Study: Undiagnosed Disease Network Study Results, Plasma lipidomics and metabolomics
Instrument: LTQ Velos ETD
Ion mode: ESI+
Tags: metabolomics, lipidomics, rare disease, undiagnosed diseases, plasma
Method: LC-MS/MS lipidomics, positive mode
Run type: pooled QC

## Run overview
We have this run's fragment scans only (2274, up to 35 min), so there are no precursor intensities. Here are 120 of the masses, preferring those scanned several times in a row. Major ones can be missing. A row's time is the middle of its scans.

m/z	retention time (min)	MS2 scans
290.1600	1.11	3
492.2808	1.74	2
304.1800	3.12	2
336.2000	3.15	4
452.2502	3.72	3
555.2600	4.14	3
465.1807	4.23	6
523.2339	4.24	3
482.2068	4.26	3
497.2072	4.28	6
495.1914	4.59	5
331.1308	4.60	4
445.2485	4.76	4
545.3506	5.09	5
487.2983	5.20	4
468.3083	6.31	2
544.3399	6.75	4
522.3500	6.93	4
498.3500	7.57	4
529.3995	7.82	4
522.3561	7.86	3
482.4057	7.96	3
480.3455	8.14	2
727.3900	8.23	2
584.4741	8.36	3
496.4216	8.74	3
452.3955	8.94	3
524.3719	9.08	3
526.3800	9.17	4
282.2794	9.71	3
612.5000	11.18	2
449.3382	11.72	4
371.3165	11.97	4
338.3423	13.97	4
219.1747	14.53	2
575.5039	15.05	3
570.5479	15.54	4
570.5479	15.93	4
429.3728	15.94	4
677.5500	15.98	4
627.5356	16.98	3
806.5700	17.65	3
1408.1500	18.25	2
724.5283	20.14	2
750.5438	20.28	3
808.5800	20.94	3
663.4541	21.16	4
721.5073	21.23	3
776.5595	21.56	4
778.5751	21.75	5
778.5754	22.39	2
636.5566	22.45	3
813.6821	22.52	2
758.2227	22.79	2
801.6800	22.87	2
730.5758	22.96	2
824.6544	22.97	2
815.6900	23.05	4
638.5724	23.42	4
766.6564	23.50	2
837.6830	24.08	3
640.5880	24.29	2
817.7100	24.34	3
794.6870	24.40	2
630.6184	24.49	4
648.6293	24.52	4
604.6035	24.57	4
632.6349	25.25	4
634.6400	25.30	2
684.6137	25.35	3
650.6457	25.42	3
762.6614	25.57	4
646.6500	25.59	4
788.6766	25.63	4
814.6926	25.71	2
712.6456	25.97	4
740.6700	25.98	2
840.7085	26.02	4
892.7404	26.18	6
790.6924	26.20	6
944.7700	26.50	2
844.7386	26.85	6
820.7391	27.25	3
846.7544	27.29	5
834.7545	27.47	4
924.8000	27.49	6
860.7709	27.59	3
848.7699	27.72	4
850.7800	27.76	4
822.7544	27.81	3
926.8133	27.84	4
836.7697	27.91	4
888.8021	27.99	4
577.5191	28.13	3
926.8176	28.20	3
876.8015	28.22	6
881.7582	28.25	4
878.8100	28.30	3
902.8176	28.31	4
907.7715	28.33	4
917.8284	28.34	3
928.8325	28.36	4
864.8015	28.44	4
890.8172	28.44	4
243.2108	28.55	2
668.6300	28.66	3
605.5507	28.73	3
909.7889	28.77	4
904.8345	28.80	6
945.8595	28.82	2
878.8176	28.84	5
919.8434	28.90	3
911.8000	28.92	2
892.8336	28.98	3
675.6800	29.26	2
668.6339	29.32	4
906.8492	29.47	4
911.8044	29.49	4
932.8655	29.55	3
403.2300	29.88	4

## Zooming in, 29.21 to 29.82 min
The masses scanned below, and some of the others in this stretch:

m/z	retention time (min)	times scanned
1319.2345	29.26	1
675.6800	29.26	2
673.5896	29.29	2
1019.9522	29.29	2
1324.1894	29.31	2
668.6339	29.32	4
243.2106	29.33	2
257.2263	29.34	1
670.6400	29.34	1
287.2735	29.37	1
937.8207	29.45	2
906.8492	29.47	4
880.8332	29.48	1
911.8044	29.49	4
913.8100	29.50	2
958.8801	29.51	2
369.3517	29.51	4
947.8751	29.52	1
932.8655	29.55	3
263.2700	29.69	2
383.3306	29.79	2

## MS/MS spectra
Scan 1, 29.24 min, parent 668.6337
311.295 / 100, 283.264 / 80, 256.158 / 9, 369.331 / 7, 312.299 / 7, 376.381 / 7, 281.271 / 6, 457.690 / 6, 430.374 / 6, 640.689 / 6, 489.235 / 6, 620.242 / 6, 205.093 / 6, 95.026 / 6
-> [M+NH4]+ of CE 18:1, C45H78O2. This scan alone may not settle the call. Confidence 0.93.
Assigned peaks:
  m/z 283.264 C18H35O2+
  m/z 311.295 C20H39O2+

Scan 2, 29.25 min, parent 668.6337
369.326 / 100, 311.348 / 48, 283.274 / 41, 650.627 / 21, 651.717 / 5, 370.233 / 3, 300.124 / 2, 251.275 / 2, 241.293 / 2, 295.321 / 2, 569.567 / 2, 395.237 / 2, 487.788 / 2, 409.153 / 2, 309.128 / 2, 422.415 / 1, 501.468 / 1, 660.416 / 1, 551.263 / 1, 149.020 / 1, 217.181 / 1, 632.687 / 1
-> Best ion formula, uncertain: C45H82NO2+. This scan alone may not settle the call. Some main peaks are unassigned, so the spectrum may be mixed.

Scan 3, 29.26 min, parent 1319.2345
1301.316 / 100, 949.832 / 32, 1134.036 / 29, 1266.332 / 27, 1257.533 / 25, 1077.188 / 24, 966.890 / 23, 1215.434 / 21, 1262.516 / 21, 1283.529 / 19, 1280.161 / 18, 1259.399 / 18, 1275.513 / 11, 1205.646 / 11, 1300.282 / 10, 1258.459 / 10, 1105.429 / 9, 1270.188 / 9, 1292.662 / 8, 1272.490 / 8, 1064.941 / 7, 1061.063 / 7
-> Ion formula C90H160NO4+; adduct and structure open. Another ion of the same compound would help confirm this.

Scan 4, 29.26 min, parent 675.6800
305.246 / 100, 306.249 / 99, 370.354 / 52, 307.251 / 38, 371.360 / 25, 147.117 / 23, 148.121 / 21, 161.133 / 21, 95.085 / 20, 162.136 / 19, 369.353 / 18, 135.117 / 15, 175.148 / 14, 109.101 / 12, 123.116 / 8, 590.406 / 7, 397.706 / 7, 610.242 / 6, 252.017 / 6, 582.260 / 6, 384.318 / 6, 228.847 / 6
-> Fragments with one fitting formula: 161.133 C12H17+, 147.117 C11H15+, 135.117 C10H15+, 123.116 C9H15+, 109.101 C8H13+, 95.085 C7H11+.

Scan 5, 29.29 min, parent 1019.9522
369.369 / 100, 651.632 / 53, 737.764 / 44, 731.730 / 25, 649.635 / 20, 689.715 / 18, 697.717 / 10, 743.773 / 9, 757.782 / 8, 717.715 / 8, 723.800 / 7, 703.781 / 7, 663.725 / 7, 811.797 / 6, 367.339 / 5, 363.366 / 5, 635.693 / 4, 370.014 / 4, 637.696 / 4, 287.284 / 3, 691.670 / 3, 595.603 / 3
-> Best ion formula, uncertain: C72H123O2+. This scan alone may not settle the call.

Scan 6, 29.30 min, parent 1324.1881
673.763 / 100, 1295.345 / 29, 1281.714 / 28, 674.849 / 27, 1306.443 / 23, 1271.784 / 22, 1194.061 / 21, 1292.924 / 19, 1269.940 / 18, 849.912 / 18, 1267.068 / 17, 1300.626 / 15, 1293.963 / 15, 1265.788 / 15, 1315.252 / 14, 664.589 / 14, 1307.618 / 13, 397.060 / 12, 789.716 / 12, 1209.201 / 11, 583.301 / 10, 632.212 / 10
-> Best ion formula, uncertain: C90H156NaO4+. Another ion of the same compound would help confirm this. Some main peaks are unassigned, so the spectrum may be mixed.

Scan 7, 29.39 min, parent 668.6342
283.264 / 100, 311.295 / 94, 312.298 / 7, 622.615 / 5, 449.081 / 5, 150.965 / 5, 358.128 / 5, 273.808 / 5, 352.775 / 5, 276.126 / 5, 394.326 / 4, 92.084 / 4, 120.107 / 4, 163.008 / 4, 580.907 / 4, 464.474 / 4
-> [M+NH4]+ of CE 18:1, C45H78O2. This scan alone may not settle the call. Confidence 0.93.
Assigned peaks:
  m/z 283.264 C18H35O2+
  m/z 311.295 C20H39O2+

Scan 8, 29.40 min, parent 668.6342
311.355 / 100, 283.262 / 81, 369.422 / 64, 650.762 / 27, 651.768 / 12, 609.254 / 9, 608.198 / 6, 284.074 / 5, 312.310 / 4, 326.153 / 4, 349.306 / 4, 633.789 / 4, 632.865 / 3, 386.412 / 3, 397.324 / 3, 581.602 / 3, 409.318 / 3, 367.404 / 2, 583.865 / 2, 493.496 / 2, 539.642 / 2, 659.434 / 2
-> Best ion formula, uncertain: C45H82NO2+.

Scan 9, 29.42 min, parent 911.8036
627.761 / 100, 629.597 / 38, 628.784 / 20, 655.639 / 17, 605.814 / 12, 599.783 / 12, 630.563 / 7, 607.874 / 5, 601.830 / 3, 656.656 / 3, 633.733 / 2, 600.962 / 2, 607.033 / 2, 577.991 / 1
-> Ion formula C57H108NaO6+; adduct and structure open. This scan alone may not settle the call.

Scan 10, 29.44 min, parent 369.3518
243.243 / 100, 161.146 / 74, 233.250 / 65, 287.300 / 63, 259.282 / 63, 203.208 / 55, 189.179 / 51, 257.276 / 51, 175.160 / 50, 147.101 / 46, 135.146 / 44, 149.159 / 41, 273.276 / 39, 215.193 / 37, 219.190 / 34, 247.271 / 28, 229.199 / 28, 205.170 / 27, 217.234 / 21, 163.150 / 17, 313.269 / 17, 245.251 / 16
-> Best ion formula, uncertain: C27H45+. This scan alone may not settle the call. Some main peaks are unassigned, so the spectrum may be mixed.

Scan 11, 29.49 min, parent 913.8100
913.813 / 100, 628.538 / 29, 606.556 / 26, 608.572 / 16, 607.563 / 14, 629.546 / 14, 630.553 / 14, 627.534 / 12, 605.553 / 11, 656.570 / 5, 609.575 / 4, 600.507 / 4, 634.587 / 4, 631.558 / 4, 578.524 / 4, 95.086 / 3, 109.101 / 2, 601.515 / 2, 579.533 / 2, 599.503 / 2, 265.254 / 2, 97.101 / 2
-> Best ion formula, uncertain: C57H108NaO6+. The selected precursor is its M+2 isotope peak.

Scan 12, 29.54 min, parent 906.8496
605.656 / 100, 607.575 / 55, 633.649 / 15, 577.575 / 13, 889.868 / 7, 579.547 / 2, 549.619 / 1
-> Best ion formula, uncertain: C57H112NO6+. This scan alone may not settle the call.

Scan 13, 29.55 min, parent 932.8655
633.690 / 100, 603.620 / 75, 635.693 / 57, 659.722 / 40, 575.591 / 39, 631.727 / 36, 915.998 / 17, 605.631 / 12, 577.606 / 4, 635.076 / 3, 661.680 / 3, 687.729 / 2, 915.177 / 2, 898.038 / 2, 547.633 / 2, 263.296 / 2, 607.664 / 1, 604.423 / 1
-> Best ion formula, uncertain: C59H114NO6+.

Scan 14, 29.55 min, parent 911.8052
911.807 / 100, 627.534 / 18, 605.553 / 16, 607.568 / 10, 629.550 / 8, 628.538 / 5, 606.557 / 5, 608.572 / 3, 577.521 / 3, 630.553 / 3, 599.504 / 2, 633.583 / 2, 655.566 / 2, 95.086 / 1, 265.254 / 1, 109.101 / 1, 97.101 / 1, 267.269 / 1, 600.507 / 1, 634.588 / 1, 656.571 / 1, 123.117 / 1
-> Likely formula C57H108O6 ([M+Na]+, ion C57H108NaO6+). Confidence 0.87.
Assigned peaks:
  m/z 95.086 C7H11+
  m/z 97.101 C7H13+
  m/z 109.101 C8H13+
  m/z 123.117 C9H15+
  m/z 265.254 C18H33O+
  m/z 267.269 C18H35O+
  m/z 577.521 C37H69O4+
  m/z 599.504 C37H68NaO4+
  m/z 605.553 C39H73O4+
  m/z 607.568 C39H75O4+
  m/z 627.534 C39H72NaO4+
  m/z 633.583 C41H77O4+
  m/z 655.566 C41H76NaO4+
  m/z 911.807 C57H108NaO6+ precursor

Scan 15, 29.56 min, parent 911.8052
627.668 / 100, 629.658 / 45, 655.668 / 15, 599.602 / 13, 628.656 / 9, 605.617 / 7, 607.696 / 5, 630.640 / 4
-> Ion formula C57H108NaO6+; adduct and structure open. This scan alone may not settle the call.

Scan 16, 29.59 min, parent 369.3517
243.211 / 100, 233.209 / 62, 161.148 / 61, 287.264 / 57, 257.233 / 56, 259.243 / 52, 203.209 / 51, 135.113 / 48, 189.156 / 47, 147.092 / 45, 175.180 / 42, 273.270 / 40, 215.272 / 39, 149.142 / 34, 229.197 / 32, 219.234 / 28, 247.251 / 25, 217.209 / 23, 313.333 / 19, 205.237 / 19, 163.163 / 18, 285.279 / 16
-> Best ion formula, uncertain: C27H45+. Some main peaks are unassigned, so the spectrum may be mixed.

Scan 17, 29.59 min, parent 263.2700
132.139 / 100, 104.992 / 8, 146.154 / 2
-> Best ion formula, uncertain: C14H35N2O2+. Confidence 0.74.
Assigned peaks:
  m/z 132.139 C7H18NO+

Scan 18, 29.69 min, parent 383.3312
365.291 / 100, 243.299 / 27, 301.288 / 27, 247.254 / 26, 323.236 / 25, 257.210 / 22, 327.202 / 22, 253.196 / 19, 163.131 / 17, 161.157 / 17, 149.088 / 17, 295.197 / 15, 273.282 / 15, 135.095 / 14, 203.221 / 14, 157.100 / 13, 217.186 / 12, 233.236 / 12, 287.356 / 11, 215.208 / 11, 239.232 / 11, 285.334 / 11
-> Best ion formula, uncertain: C27H43O+. This scan alone may not settle the call.

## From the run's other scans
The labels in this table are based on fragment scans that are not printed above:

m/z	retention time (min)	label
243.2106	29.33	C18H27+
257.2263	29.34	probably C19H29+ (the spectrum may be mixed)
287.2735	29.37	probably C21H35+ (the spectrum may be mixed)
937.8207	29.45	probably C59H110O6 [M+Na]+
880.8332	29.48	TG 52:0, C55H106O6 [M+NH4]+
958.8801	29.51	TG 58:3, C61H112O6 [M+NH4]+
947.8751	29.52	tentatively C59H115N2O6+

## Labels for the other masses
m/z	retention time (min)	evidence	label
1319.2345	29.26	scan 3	probably C90H160NO4+
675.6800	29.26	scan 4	unknown
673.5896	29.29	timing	probably [M+Na]+ of the molecule that gives 668.6339 (likely CE 18:1)
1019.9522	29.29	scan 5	tentatively C72H123O2+
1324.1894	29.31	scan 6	tentatively C90H156NaO4+ (the spectrum may be mixed)
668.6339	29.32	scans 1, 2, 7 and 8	likely CE 18:1, C45H78O2 [M+NH4]+
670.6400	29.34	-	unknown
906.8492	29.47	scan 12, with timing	probably [M+NH4]+ of the molecule that gives 911.8044 (C57H108O6)
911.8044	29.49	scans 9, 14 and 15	probably C57H108O6 [M+Na]+
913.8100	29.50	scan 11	perhaps an isotope peak of C57H108NaO6+
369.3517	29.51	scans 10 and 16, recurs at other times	tentatively C27H45+ (the spectrum may be mixed) (perhaps background, or a peak's tail)
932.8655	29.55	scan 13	tentatively C59H114NO6+
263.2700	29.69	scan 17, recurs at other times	tentatively C14H35N2O2+ (perhaps background, or a peak's tail)
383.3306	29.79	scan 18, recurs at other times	tentatively C27H43O+ (perhaps background, or a peak's tail)

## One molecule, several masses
- At 29.32 min, 2 masses probably come from one molecule, likely CE 18:1 (C45H78O2): 668.6339 [M+NH4]+ and 673.5896 [M+Na]+.
- At 29.49 min, 2 masses probably come from one molecule, C57H108O6: 911.8044 [M+Na]+ and 906.8492 [M+NH4]+.